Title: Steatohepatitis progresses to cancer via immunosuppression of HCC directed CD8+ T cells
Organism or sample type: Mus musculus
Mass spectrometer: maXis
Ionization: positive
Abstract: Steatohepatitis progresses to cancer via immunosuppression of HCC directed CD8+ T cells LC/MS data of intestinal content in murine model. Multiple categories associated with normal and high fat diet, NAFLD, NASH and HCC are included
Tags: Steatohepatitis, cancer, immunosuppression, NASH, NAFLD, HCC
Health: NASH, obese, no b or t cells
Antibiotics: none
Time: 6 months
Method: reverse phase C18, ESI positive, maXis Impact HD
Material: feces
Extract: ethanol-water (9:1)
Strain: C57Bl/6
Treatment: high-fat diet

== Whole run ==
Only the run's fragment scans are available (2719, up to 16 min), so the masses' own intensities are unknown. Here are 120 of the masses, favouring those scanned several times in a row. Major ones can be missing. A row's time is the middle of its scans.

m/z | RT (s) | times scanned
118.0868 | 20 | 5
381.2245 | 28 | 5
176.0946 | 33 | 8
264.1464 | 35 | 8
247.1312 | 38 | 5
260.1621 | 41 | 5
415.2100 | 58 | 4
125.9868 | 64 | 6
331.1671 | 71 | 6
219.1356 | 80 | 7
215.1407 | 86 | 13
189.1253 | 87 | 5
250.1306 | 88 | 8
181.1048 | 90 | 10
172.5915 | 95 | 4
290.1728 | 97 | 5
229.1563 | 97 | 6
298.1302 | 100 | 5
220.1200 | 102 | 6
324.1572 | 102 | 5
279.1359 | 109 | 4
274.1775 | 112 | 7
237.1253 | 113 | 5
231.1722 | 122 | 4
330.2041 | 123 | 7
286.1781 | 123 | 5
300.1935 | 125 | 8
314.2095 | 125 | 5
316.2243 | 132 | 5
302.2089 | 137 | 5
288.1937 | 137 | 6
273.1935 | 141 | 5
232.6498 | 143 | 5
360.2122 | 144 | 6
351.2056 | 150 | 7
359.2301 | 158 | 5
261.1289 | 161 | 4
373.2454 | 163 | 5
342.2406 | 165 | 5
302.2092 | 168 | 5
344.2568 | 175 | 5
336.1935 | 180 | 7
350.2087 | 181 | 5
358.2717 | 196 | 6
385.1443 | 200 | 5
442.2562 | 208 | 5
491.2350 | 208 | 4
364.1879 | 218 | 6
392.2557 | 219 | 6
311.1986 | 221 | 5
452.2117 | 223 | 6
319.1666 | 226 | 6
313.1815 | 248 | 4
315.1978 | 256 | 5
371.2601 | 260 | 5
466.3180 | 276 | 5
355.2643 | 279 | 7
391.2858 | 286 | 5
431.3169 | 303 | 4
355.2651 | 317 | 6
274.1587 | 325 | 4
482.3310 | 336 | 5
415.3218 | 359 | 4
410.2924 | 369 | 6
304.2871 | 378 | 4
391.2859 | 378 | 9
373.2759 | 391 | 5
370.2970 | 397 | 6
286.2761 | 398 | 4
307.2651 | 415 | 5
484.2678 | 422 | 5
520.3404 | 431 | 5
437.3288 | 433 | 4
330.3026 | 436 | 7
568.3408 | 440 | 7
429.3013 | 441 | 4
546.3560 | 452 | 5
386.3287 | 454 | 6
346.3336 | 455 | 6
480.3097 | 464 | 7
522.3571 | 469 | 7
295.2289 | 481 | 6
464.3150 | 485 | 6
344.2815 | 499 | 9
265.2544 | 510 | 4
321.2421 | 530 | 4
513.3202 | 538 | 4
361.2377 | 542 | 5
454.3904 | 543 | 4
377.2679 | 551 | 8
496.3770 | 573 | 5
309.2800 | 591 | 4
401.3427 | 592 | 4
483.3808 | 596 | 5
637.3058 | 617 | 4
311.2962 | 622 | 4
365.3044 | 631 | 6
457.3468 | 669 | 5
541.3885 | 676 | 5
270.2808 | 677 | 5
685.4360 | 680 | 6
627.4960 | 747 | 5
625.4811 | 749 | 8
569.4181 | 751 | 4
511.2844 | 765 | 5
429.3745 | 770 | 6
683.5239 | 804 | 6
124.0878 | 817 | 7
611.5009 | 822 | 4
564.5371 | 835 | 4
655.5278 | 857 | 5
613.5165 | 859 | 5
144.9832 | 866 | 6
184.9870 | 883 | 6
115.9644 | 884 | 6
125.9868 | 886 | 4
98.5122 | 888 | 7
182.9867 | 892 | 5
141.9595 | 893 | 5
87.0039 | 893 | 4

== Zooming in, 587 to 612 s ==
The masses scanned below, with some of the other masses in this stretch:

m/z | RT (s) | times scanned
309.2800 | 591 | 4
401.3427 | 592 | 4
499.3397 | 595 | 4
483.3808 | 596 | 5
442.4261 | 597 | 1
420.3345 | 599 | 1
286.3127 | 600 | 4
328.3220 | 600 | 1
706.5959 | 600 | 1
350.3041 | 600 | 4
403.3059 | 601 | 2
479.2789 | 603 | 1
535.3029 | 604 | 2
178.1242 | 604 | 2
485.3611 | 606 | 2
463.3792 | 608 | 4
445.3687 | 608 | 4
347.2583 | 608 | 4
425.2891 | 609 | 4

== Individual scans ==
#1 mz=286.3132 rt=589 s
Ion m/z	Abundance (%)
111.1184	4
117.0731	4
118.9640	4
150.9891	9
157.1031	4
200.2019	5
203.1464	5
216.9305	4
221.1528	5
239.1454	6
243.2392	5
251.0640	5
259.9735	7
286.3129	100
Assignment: Tentative composition C18H40NO+. This scan alone may not settle the call.

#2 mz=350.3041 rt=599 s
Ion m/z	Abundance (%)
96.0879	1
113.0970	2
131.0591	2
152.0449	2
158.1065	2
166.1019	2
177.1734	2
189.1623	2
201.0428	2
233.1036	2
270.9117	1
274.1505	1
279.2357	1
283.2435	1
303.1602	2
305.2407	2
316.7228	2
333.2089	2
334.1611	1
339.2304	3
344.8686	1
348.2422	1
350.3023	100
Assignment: Composition C20H41NNaO2+; not identified further. Another ion of the same compound would help confirm this.

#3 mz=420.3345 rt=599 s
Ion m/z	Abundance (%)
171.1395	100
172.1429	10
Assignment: [M+NH4]+ of C22H42O6, probably Triethylene glycol bis(2-ethylhexanoate), CCCCC(CC)C(=O)OCCOCCOCCOC(=O)C(CC)CCCC. Estimated probability 0.77.
Annotated peaks:
- 171.1395 C10H19O2+ (*CCOC(=O)C(CC)CCCC)
Structure candidates for C22H42O6 [M+NH4]+, most likely first:
- Triethylene glycol bis(2-ethylhexanoate), CCCCC(CC)C(=O)OCCOCCOCCOC(=O)C(CC)CCCC (0.77)
- none of these (0.23)

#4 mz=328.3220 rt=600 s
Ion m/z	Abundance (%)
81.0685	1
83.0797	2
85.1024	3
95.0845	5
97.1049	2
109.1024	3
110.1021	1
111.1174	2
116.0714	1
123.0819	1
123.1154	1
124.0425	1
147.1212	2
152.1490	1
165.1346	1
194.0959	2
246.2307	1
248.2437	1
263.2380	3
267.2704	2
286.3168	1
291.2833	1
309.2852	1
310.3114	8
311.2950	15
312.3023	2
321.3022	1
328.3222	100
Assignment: Tentatively NAE 18:0, CCCCCCCCCCCCCCCCCC(=O)NCCO or a related isomer (C20H41NO2, [M+H]+). Estimated probability 0.58.
Annotated peaks:
- 81.0685 C6H9+
- 85.1024 C6H13+
- 95.0845 C7H11+
- 109.1024 C8H13+
- 111.1174 C8H15+
- 116.0714 C5H10NO2+
- 123.0819 C8H11O+
- 267.2704 C18H35O+ (C2H7NO lost)
- 310.3114 C20H40NO+ (H2O lost)
- 311.2950 C20H39O2+ (NH3 lost)
- 328.3222 C20H42NO2+ precursor

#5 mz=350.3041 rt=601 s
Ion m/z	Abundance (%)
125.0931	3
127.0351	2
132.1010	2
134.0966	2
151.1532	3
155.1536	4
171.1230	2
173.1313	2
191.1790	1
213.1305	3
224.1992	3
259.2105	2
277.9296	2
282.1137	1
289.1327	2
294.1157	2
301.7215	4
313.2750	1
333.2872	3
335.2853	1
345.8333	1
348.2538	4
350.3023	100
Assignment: Comes out with scan 4, and the two masses fit one molecule, C20H41NO2, as [M+H]+ there and [M+Na]+ here. The ion is then C20H41NNaO2+.

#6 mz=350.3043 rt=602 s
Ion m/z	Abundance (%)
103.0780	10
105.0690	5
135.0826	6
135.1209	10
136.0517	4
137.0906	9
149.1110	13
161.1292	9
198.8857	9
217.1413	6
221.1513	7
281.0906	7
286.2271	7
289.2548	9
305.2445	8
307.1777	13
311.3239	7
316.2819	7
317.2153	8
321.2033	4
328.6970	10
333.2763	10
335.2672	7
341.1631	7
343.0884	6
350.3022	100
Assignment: Comes out with scan 4, and the two masses fit one molecule, C20H41NO2, as [M+H]+ there and [M+Na]+ here. That would make the ion C20H41NNaO2+.

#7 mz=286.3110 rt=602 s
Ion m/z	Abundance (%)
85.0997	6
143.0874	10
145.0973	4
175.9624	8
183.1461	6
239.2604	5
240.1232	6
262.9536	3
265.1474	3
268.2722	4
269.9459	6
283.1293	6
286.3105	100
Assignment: Tentative composition C18H40NO+. This scan alone may not settle the call.

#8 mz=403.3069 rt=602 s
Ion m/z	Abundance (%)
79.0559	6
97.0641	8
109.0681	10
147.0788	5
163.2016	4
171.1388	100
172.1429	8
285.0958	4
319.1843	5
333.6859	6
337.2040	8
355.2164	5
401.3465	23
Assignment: Comes out with scan 3, and the two masses fit one molecule, C22H42O6, as [M+NH4]+ there and [M+H]+ here. That would make the ion C22H43O6+.
Annotated peaks:
- 79.0559 C6H7+
- 97.0641 C6H9O+
- 171.1388 C10H19O2+
Structure candidates for C22H42O6 [M+H]+, most likely first:
- Triethylene glycol bis(2-ethylhexanoate), CCCCC(CC)C(=O)OCCOCCOCCOC(=O)C(CC)CCCC (0.14)
- none of these (0.86)

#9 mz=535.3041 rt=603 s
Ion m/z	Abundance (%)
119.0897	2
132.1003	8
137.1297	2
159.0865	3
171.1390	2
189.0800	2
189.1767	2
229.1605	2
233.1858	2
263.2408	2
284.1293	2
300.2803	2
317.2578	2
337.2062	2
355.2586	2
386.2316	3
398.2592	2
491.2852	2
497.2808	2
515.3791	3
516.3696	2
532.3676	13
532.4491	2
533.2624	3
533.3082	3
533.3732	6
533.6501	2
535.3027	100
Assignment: No formula scored well. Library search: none.

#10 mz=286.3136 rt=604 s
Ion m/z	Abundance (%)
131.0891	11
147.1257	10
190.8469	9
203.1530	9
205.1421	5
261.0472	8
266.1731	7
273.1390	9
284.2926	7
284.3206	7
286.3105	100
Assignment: Tentative composition C18H40NO+. This scan alone may not settle the call.

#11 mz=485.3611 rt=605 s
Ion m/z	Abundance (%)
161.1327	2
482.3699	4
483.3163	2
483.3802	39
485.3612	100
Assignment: Tentative composition C29H50NaO4+. Another ion of the same compound would help confirm this.

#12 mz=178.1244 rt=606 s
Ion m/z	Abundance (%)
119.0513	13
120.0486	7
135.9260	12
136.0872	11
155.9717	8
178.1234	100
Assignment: Composition C11H16NO+; not identified further. This scan alone may not settle the call.

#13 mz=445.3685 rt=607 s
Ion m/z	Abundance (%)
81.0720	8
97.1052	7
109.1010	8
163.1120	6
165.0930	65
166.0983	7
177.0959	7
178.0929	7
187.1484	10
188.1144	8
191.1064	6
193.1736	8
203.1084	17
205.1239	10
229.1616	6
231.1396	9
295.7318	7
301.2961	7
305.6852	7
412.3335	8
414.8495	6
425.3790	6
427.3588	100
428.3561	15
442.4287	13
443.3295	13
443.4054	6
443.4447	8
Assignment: Tentative composition C29H49O3+. Estimated probability 0.81.
Annotated peaks:
- 81.0720 C6H9+
- 109.1010 C8H13+
- 163.1120 C11H15O+
- 165.0930 C10H13O2+
- 187.1484 C14H19+
- 191.1064 C12H15O2+
- 203.1084 C13H15O2+
- 205.1239 C13H17O2+
- 229.1616 C16H21O+
- 231.1396 C15H19O2+
- 427.3588 C29H47O2+ (H2O lost)

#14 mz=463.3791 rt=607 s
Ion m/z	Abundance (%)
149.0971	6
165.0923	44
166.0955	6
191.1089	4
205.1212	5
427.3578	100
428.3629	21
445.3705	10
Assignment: Tentatively Cc1c(C)c2c(c(C)c1O)CCC(C)(CCCC(C)CCCC(C)(O)CCCC(C)(C)O)O2 or a related isomer (C29H50O4, [M+H]+). Estimated probability 0.51.
Annotated peaks:
- 149.0971 C10H13O+
- 165.0923 C10H13O2+
- 191.1089 C12H15O2+
- 205.1212 C13H17O2+
- 427.3578 C29H47O2+ (2 H2O lost)
- 445.3705 C29H49O3+ (H2O lost)
Structure candidates for C29H50O4 [M+H]+, most likely first:
- Cc1c(C)c2c(c(C)c1O)CCC(C)(CCCC(C)CCCC(C)(O)CCCC(C)(C)O)O2 (0.37)
- CC1=C(C)C(=O)C(CCC(C)(O)CCCC(C)CCCC(C)CCCC(C)(C)O)=C(C)C1=O (0.10)
- Cc1c(C)c2c(c(C)c1O)CCC(C)(CCCC(C)CC(O)CC(C)CCCC(C)(C)O)O2 (0.09)
- Cc1c(C)c2c(c(C)c1O)CC(O)C(C)(CCCC(C)CCCC(C)CCCC(C)CO)O2 (in silico) (0.04)
- none of these (0.40)

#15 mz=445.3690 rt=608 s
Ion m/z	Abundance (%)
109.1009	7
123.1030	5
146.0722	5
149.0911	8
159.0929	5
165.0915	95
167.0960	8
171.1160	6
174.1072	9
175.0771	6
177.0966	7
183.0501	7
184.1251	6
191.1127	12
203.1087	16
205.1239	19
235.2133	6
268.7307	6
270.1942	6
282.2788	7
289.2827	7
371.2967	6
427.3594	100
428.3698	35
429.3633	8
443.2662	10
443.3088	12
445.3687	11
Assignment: Elutes with scan 14, and the two masses fit one molecule, C29H50O4, as [M+H]+ there and [M+H-H2O]+ here. So this ion is probably C29H49O3+.
Annotated peaks:
- 109.1009 C8H13+
- 165.0915 C10H13O2+
- 171.1160 C13H15+
- 175.0771 C11H11O2+
- 203.1087 C13H15O2+
- 205.1239 C13H17O2+
- 371.2967 C25H39O2+ (C4H10O lost)
- 427.3594 C29H47O2+ (H2O lost)
- 445.3687 C29H49O3+ precursor

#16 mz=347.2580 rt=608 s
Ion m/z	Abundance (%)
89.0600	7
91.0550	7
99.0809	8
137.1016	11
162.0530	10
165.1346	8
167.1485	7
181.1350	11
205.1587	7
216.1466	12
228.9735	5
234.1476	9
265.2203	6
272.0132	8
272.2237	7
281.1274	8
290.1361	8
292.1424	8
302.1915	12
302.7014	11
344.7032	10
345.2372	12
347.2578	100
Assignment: Tentative composition C20H36NaO3+. This scan alone may not settle the call.

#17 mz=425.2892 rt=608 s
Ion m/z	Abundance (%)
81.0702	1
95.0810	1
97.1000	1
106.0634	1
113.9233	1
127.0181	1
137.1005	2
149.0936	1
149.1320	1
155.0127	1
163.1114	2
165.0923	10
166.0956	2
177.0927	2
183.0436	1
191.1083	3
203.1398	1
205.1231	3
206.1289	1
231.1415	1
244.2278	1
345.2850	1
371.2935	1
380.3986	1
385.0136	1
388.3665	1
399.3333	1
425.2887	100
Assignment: Low-mass fragments fit 97.1000 C7H13+. No formula scored well. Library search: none.

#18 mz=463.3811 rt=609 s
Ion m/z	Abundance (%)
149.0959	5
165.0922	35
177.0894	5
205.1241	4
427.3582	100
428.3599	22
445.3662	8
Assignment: Tentatively Cc1c(C)c2c(c(C)c1O)CCC(C)(CCCC(C)CCCC(C)(O)CCCC(C)(C)O)O2 or a related isomer (C29H50O4, [M+H]+). Estimated probability 0.51.
Annotated peaks:
- 149.0959 C10H13O+
- 165.0922 C10H13O2+
- 205.1241 C13H17O2+
- 427.3582 C29H47O2+ (2 H2O lost)
- 445.3662 C29H49O3+ (H2O lost)
Structure candidates for C29H50O4 [M+H]+, most likely first:
- Cc1c(C)c2c(c(C)c1O)CCC(C)(CCCC(C)CCCC(C)(O)CCCC(C)(C)O)O2 (0.37)
- CC1=C(C)C(=O)C(CCC(C)(O)CCCC(C)CCCC(C)CCCC(C)(C)O)=C(C)C1=O (0.10)
- Cc1c(C)c2c(c(C)c1O)CCC(C)(CCCC(C)CC(O)CC(C)CCCC(C)(C)O)O2 (0.09)
- Cc1c(C)c2c(c(C)c1O)CC(O)C(C)(CCCC(C)CCCC(C)CCCC(C)CO)O2 (in silico) (0.04)
- none of these (0.40)

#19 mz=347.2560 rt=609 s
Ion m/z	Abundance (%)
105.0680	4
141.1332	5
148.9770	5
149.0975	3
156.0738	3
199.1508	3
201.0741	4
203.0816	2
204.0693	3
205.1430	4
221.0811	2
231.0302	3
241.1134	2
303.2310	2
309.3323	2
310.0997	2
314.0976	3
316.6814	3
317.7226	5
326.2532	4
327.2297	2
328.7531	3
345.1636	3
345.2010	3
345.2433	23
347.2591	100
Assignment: Tentative composition C20H36NaO3+. This scan alone may not settle the call.

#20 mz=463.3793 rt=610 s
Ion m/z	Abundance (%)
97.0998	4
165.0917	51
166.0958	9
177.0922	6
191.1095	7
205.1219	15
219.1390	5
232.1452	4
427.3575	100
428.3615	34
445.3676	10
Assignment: Tentatively Cc1c(C)c2c(c(C)c1O)CCC(C)(CCCC(C)CCCC(C)(O)CCCC(C)(C)O)O2 or a related isomer (C29H50O4, [M+H]+). Estimated probability 0.51.
Annotated peaks:
- 97.0998 C7H13+
- 165.0917 C10H13O2+
- 177.0922 C11H13O2+
- 191.1095 C12H15O2+
- 205.1219 C13H17O2+
- 219.1390 C14H19O2+
- 427.3575 C29H47O2+ (2 H2O lost)
- 445.3676 C29H49O3+ (H2O lost)
Structure candidates for C29H50O4 [M+H]+, most likely first:
- Cc1c(C)c2c(c(C)c1O)CCC(C)(CCCC(C)CCCC(C)(O)CCCC(C)(C)O)O2 (0.37)
- CC1=C(C)C(=O)C(CCC(C)(O)CCCC(C)CCCC(C)CCCC(C)(C)O)=C(C)C1=O (0.10)
- Cc1c(C)c2c(c(C)c1O)CCC(C)(CCCC(C)CC(O)CC(C)CCCC(C)(C)O)O2 (0.09)
- Cc1c(C)c2c(c(C)c1O)CC(O)C(C)(CCCC(C)CCCC(C)CCCC(C)CO)O2 (in silico) (0.04)
- none of these (0.40)

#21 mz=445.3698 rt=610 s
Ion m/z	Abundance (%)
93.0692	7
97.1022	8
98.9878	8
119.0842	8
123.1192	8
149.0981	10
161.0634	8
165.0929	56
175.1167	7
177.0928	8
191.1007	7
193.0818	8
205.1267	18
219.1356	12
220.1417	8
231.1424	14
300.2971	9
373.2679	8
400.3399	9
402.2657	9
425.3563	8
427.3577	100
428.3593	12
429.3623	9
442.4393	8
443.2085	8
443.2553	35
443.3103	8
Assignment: Appears at about the same time as scan 14, and the two masses fit one molecule, C29H50O4, as [M+H]+ there and [M+H-H2O]+ here. The ion is then C29H49O3+.
Annotated peaks:
- 93.0692 C7H9+
- 97.1022 C7H13+
- 119.0842 C9H11+
- 123.1192 C9H15+
- 149.0981 C10H13O+
- 165.0929 C10H13O2+
- 177.0928 C11H13O2+
- 427.3577 C29H47O2+ (H2O lost)

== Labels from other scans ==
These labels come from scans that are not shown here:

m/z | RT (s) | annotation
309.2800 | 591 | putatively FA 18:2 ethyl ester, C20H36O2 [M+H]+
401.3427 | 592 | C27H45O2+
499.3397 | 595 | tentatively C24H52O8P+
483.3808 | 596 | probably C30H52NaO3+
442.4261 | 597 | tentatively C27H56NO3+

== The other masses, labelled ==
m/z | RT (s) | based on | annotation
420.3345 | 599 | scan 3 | likely Triethylene glycol bis(2-ethylhexanoate), C22H42O6 [M+NH4]+, usually a lab contaminant
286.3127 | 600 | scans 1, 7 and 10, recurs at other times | tentatively C18H40NO+ (perhaps background, or a peak's tail)
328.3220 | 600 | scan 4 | tentatively NAE 18:0 or an isomer, C20H41NO2 [M+H]+
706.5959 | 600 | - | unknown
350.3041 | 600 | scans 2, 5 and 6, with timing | probably [M+Na]+ of the molecule that gives 328.3220 (tentatively NAE 18:0 or an isomer)
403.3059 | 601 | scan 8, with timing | probably [M+H]+ of the molecule that gives 420.3345 (likely Triethylene glycol bis(2-ethylhexanoate)), usually a lab contaminant
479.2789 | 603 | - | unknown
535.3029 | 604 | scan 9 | unknown
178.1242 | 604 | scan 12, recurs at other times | probably C11H16NO+ (perhaps background, or a peak's tail)
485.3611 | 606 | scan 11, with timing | probably [M+Na]+ of the molecule that gives 463.3792 (C29H50O4)
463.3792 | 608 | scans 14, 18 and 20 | tentatively Cc1c(C)c2c(c(C)c1O)CCC(C)(CCCC(C)CCCC(C)(O)CCCC(C)(C)O)O2 or an isomer, C29H50O4 [M+H]+
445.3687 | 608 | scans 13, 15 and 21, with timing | probably [M+H-H2O]+ of the molecule that gives 463.3792 (C29H50O4)
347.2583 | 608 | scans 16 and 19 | tentatively C20H36NaO3+
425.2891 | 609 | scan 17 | unknown

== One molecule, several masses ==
- At 599 s, 2 masses probably come from one molecule, likely Triethylene glycol bis(2-ethylhexanoate) (C22H42O6), usually a lab contaminant: 420.3345 [M+NH4]+ and 403.3059 [M+H]+.
- At 600 s, 2 masses probably come from one molecule, tentatively NAE 18:0 or an isomer (C20H41NO2): 328.3220 [M+H]+ and 350.3041 [M+Na]+.
- At 608 s, 3 masses probably come from one molecule, tentatively Cc1c(C)c2c(c(C)c1O)CCC(C)(CCCC(C)CCCC(C)(O)CCCC(C)(C)O)O2 or an isomer (C29H50O4): 463.3792 [M+H]+, 485.3611 [M+Na]+ and 445.3687 [M+H-H2O]+.